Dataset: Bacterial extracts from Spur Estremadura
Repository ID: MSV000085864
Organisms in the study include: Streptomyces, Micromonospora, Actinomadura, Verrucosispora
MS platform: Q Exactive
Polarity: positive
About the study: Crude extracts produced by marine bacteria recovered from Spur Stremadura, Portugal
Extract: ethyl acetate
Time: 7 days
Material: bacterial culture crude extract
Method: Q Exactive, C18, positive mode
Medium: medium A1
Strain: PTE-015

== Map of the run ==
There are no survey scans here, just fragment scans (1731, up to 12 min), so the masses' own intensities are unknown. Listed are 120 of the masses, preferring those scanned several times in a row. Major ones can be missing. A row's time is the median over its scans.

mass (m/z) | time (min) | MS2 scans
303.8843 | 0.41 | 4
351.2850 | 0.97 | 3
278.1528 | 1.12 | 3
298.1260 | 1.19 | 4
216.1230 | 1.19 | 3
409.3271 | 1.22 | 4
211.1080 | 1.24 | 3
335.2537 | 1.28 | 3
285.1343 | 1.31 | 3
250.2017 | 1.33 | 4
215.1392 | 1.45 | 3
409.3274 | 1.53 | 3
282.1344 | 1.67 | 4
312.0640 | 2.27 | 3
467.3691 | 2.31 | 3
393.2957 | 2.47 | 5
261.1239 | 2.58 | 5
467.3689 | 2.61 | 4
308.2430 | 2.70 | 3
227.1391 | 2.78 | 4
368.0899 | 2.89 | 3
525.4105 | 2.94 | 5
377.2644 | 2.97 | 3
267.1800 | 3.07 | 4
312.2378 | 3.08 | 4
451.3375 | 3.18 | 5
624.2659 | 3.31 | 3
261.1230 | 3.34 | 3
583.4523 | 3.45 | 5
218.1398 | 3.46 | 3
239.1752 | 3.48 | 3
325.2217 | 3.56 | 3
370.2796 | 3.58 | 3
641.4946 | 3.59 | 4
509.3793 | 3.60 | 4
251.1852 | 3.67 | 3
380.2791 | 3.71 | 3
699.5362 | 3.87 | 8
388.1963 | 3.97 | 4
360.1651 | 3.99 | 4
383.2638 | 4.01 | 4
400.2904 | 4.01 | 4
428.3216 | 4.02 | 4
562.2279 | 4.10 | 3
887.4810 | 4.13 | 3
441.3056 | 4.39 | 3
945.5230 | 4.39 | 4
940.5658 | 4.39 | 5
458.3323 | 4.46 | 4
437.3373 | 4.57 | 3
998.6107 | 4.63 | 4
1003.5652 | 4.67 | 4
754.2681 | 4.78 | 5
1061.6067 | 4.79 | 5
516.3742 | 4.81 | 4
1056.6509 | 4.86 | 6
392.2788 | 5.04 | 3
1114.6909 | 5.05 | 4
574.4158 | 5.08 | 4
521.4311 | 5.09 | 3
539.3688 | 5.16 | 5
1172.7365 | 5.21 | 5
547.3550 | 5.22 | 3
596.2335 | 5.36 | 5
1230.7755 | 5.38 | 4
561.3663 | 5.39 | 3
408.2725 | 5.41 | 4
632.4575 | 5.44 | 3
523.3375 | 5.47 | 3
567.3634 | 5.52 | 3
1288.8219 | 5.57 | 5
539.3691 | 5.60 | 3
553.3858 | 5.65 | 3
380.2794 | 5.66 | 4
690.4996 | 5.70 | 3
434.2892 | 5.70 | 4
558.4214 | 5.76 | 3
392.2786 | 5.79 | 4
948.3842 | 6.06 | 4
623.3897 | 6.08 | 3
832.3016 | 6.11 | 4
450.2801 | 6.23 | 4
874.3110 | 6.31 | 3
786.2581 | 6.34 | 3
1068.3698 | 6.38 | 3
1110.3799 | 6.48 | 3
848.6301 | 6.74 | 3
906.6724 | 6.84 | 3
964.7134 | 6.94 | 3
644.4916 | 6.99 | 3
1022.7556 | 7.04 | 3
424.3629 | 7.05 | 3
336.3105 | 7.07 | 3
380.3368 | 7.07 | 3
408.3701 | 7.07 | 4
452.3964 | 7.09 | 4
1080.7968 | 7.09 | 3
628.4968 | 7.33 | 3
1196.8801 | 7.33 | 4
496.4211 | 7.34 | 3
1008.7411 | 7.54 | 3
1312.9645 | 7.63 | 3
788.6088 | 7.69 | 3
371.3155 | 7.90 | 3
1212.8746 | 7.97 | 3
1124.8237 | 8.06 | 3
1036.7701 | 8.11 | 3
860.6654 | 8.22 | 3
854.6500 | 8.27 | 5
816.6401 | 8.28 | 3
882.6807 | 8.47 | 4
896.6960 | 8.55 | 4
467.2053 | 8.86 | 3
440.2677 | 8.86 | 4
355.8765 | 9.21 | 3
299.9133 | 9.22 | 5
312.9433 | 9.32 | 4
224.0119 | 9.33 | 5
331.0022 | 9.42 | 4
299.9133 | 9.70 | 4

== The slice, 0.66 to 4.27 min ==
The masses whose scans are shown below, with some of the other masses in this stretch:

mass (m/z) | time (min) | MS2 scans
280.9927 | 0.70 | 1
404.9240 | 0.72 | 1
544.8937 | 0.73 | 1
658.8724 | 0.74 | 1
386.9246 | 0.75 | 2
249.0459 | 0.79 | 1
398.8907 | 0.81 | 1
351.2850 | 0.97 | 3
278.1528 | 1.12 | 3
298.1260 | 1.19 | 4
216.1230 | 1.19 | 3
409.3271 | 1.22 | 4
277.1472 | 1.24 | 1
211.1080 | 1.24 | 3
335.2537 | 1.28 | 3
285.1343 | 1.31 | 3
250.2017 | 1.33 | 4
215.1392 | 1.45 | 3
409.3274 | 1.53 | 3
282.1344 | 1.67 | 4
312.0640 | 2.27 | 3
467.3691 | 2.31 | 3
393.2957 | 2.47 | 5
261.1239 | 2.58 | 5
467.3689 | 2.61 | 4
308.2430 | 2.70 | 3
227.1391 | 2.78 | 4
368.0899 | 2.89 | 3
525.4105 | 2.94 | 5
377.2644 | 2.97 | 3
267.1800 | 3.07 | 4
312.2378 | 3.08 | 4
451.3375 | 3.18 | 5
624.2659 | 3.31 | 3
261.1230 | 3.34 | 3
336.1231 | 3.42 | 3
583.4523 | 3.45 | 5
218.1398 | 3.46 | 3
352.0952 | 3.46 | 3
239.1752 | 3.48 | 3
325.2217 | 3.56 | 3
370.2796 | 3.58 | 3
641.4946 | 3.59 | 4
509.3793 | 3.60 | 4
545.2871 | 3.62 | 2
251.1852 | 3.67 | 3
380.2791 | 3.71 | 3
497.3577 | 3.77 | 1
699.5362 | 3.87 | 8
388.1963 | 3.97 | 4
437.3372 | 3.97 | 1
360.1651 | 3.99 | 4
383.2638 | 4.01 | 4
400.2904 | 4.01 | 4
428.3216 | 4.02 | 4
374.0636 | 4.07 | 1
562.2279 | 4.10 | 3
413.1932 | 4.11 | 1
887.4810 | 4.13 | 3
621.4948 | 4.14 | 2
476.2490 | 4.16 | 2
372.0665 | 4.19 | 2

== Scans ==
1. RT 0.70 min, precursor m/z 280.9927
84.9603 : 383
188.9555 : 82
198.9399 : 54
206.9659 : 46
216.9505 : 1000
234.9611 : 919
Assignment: Reads as inorganic or metal-containing ion.

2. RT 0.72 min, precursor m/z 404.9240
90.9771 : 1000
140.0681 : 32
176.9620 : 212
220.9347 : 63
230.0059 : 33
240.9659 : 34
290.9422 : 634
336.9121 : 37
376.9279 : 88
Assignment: Reads as inorganic or metal-containing ion.

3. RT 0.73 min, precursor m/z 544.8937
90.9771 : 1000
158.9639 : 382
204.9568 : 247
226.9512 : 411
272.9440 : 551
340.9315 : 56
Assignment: Reads as inorganic or metal-containing ion.

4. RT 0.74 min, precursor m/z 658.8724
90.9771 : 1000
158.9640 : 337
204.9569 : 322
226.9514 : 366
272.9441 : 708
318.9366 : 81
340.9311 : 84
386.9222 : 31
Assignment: Reads as inorganic or metal-containing ion.

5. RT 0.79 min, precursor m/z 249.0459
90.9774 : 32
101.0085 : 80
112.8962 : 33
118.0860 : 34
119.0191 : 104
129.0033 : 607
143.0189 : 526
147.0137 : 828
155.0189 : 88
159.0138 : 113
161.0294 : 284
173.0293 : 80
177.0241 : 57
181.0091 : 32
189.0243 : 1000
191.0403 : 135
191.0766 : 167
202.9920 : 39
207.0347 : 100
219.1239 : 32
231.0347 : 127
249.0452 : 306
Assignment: Mass differences fit H2O to 231.0347, C2H2O to 207.0347, C2H4O2 to 189.0243. No confident formula. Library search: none.

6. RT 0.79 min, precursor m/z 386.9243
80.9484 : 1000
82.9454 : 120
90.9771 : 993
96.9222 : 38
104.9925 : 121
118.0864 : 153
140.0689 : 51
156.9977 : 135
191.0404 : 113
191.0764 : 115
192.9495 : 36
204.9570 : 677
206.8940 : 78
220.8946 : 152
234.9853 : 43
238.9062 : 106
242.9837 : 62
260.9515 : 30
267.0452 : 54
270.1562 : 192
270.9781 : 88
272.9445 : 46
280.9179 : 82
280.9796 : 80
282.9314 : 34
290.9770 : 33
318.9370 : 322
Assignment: Reads as inorganic or metal-containing ion. A better scan would help confirm this.

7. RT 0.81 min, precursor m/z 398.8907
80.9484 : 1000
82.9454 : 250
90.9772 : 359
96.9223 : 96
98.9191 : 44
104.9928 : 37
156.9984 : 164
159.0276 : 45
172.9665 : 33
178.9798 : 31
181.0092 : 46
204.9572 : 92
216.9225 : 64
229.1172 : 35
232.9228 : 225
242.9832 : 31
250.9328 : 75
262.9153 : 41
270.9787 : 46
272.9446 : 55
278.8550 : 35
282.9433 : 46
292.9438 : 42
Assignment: Reads as inorganic or metal-containing ion.

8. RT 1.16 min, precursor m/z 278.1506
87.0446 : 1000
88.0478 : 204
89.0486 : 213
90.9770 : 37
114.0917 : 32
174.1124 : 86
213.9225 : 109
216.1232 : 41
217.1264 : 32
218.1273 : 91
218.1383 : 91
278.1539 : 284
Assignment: Tentative composition C12H22NO6+. The selected precursor is its M+2 isotope peak.

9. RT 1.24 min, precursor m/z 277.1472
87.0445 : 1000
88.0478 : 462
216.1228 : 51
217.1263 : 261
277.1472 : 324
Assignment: Tentative composition C12H22NO6+. The selected precursor is its M+1 isotope peak.

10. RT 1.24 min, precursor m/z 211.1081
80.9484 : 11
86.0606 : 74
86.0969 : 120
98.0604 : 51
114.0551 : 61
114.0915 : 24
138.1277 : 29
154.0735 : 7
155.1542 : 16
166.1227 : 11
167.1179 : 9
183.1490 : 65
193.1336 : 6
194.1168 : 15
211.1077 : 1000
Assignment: Ion C10H15N2O3+, likely [M+H]+ of C10H14N2O3; structure open. Class: Carboxylic acids and derivatives.
Chance of each structure for C10H14N2O3 [M+H]+:
- 39% Cyclic-Pro-hyp, O=C1C2CC(O)CN2C(=O)C2CCCN12
- 4% Pelopurin A, O=C1C2CCCN2C(=O)C2(O)CCCN12
- 57% something else
Fragment ions:
- m/z 211.1077 precursor
- m/z 167.1179 C9H15N2O+ (CO2 lost)
- m/z 114.0915 C6H12NO+ (C4H3NO2 lost)
- m/z 114.0551 C5H8NO2+ (C5H7NO lost)
- m/z 98.0604 C5H8NO+ (C5H7NO2 lost)
- m/z 86.0969 C5H12N+ (C5H3NO3 lost)
- m/z 86.0606 C4H8NO+ (C6H7NO2 lost)

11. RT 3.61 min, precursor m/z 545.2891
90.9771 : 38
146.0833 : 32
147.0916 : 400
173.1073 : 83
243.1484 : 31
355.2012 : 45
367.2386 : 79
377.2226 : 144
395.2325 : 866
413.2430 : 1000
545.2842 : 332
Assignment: Small ions: 173.1073 C11H13N2+, 147.0916 C9H11N2+. No confident formula. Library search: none.

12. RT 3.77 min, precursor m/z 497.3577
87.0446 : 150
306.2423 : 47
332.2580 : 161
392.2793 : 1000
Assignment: Tentative composition C27H49N2O6+.
Chance of each structure for C27H48N2O6 [M+H]+:
- 12% CCCCCCCCCc1cc(CN(CCO)CCO)c(O)c(CN(CCO)CCOC(C)=O)c1 (in silico)
- 88% something else
Fragment ions:
- m/z 392.2793 C23H38NO4+ (C4H11NO2 lost)
- m/z 332.2580 C21H34NO2+ (C6H15NO4 lost)
- m/z 306.2423 C19H32NO2+ (C8H17NO4 lost)
- m/z 87.0446 C4H7O2+

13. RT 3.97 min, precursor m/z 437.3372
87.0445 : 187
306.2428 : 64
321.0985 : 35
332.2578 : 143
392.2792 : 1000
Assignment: Tentative composition C25H45N2O4+.
Fragment ions:
- m/z 392.2792 C23H38NO4+ (C2H7N lost)
- m/z 332.2578 C21H34NO2+ (C4H11NO2 lost)
- m/z 306.2428 C19H32NO2+ (C6H13NO2 lost)
- m/z 87.0445 C4H7O2+

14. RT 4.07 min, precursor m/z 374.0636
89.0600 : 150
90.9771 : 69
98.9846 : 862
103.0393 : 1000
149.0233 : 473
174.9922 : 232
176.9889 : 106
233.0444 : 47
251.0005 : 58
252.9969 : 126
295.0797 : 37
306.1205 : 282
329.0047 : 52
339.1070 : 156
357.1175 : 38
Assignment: Tentative formulas, best first: C14H17NO9P+, score 0.60. If C14H17NO9P+: assigned ions: 329.0047 C12H10O9P+, 233.0444 C12H9O5+, 149.0233 C8H5O3+, 103.0393 C4H7O3+, 98.9846 H4O4P+, 89.0600 C4H9O2+. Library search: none.

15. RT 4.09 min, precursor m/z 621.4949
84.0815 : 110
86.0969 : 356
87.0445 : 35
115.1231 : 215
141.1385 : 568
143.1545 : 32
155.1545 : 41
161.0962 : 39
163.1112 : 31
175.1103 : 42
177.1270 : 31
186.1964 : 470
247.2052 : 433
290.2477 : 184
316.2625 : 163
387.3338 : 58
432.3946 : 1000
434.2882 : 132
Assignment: Small ions: 141.1385 C8H17N2+, 115.1231 C6H15N2+, 86.0969 C5H12N+, 84.0815 C5H10N+. Commonly read as 86.0969 (leucine or isoleucine immonium), though other structures fit. No confident formula. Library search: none.

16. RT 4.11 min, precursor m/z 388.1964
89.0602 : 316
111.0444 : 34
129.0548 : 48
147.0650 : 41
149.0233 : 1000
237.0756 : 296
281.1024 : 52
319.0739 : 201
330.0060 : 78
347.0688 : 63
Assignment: Ion C18H30NO8+, likely [M+NH4]+ of C18H26O8; structure open.
Fragment ions:
- m/z 149.0233 C8H5O3+
- m/z 147.0650 C6H11O4+
- m/z 129.0548 C6H9O3+
- m/z 89.0602 C4H9O2+

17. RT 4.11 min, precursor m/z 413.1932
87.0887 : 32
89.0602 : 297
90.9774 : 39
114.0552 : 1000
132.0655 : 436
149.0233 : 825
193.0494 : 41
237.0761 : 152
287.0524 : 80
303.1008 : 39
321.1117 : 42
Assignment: Small ions: 132.0655 C5H10NO3+, 114.0552 C5H8NO2+, 89.0602 C4H9O2+. Commonly read as 89.0602 (polyethylene glycol unit), though other structures fit. Tentative formulas, best first: C19H29N2O8+, score 0.11. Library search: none.

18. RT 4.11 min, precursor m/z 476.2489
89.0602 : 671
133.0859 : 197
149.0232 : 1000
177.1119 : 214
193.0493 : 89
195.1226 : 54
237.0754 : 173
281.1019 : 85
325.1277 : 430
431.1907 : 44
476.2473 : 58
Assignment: Ion C22H38NO10+, likely [M+NH4]+ of C22H34O10; structure open.
Chance of each structure for C22H34O10 [M+NH4]+:
- 7% CCOCCOCCOCCOC(=O)c1ccccc1C(=O)OCCOCCOCCO (in silico)
- 5% CCOCCOCCOC(=O)c1ccccc1C(=O)OCCOCCOCCOCCO (in silico)
- 88% something else
Fragment ions:
- m/z 476.2473 precursor
- m/z 431.1907 C20H31O10+ (C2H7N lost)
- m/z 237.0754 C12H13O5+
- m/z 195.1226 C8H19O5+
- m/z 193.0493 C10H9O4+
- m/z 177.1119 C8H17O4+
- m/z 149.0232 C8H5O3+
- m/z 133.0859 C6H13O3+
- m/z 89.0602 C4H9O2+

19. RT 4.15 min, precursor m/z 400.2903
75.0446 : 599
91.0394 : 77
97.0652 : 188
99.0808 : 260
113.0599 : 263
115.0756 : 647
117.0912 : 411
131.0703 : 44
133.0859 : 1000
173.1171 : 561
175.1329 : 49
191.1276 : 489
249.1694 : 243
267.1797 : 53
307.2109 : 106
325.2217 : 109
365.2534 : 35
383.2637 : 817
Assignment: Ion C18H42NO8+, likely [M+NH4]+ of C18H38O8; structure open.
Fragment ions:
- m/z 383.2637 C18H39O8+ (NH3 lost)
- m/z 325.2217 C15H33O7+ (C3H9NO lost)
- m/z 307.2109 C15H31O6+
- m/z 267.1797 C12H27O6+ (C6H15NO2 lost)
- m/z 191.1276 C9H19O4+
- m/z 175.1329 C9H19O3+
- m/z 173.1171 C9H17O3+
- m/z 133.0859 C6H13O3+
- m/z 131.0703 C6H11O3+
- m/z 117.0912 C6H13O2+
- m/z 115.0756 C6H11O2+
- m/z 113.0599 C6H9O2+
- m/z 99.0808 C6H11O+
- m/z 97.0652 C6H9O+
- m/z 91.0394 C3H7O3+
- m/z 75.0446 C3H7O2+

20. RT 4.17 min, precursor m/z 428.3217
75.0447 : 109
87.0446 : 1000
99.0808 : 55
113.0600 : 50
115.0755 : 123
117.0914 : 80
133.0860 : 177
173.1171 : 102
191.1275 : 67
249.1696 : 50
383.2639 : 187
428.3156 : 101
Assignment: Mass differences fit C2H7N to 383.2639. Small ions: 117.0914 C6H13O2+, 99.0808 C6H11O+, 87.0446 C4H7O2+, 75.0447 C3H7O2+. Tentative formulas, best first: C24H46NO3S+, score 0.09. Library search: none.

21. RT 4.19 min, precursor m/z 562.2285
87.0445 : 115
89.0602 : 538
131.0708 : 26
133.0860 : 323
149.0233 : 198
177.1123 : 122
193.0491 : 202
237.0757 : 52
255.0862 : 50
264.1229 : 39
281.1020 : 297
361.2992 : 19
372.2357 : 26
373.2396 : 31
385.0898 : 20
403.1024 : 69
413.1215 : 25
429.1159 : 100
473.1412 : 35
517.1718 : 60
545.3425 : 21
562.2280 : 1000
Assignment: Mass differences fit C2H7N to 517.1718. Small ions: 89.0602 C4H9O2+, 87.0445 C4H7O2+. Commonly read as 89.0602 (polyethylene glycol unit), though other structures fit. Tentative formulas, best first: C28H36NO11+, score 0.29. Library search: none.

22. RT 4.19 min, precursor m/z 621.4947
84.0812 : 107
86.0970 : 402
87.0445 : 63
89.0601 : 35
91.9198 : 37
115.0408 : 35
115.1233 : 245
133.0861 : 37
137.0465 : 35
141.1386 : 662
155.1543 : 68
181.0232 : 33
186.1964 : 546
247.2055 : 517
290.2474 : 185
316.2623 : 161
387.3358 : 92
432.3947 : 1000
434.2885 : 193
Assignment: Small ions: 155.1543 C9H19N2+, 141.1386 C8H17N2+, 115.1233 C6H15N2+, 87.0445 C4H7O2+, 86.0970 C5H12N+, 84.0812 C5H10N+. Commonly read as 86.0970 (leucine or isoleucine immonium), though other structures fit. No confident formula. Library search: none.

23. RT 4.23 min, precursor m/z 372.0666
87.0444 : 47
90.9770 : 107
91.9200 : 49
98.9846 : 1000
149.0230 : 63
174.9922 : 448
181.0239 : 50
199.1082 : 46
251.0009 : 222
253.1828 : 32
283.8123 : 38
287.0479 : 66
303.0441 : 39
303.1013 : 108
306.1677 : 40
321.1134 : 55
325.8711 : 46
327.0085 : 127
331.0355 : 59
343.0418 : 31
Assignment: Mass differences fit C2H7N to 327.0085. Tentative formulas, best first: C9H20NNaO11P+, score 0.16. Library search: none.

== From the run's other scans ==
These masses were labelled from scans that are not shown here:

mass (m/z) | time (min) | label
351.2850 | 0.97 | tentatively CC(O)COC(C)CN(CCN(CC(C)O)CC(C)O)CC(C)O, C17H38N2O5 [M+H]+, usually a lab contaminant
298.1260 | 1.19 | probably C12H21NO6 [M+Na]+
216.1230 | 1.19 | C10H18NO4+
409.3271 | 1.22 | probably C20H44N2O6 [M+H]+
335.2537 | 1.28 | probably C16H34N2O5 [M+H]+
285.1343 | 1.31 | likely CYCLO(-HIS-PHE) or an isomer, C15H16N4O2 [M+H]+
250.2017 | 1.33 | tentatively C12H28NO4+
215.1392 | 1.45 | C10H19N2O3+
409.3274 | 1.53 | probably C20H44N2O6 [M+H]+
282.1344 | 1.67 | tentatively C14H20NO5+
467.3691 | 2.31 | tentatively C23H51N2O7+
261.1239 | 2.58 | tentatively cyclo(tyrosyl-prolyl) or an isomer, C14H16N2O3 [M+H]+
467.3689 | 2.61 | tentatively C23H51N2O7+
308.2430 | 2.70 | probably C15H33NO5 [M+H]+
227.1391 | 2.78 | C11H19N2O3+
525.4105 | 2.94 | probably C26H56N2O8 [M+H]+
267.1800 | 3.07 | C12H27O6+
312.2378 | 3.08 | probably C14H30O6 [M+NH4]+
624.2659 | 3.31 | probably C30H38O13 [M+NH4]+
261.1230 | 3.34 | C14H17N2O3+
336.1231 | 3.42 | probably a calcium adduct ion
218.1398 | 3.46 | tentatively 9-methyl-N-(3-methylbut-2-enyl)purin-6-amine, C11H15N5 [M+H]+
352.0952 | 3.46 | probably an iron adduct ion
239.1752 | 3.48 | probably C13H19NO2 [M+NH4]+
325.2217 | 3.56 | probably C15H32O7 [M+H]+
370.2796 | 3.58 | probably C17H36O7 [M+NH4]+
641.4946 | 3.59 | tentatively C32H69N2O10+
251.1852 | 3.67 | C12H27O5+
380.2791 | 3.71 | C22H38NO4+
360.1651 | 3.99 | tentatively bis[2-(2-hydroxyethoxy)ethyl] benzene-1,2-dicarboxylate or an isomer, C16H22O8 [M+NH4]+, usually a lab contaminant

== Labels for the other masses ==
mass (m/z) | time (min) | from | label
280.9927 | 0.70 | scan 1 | probably an inorganic or metal-containing ion
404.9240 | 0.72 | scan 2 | probably an inorganic or metal-containing ion
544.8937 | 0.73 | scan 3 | probably an inorganic or metal-containing ion
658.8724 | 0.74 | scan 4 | probably an inorganic or metal-containing ion
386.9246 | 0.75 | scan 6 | probably an inorganic or metal-containing ion
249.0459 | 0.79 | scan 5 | not assigned
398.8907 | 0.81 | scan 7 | probably an inorganic or metal-containing ion
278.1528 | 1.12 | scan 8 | perhaps an isotope peak of C12H22NO6+
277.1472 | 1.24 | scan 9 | perhaps an isotope peak of C12H22NO6+
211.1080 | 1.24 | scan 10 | probably C10H14N2O3 [M+H]+
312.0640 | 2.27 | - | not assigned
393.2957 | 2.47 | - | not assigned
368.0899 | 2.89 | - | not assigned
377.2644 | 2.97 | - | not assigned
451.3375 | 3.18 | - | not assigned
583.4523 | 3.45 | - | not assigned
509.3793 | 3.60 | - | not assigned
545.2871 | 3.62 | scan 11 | not assigned
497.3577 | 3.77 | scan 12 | tentatively C27H49N2O6+
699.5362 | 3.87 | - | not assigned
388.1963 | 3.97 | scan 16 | probably C18H26O8 [M+NH4]+
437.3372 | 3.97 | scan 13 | tentatively C25H45N2O4+
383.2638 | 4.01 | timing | probably [M+H]+ of the molecule that gives 400.2904 (C18H38O8)
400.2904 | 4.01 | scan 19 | probably C18H38O8 [M+NH4]+
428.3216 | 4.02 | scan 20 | not assigned
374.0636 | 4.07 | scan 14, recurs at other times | not assigned (perhaps background, or a peak's tail)
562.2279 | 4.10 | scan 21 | not assigned
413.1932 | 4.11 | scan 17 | not assigned
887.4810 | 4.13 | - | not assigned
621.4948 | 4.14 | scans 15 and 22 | not assigned
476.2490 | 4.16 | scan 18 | probably C22H34O10 [M+NH4]+
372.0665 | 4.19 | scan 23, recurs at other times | not assigned (perhaps background, or a peak's tail)

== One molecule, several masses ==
- At 4.01 min, 2 masses probably come from one molecule, C18H38O8: 400.2904 [M+NH4]+ and 383.2638 [M+H]+.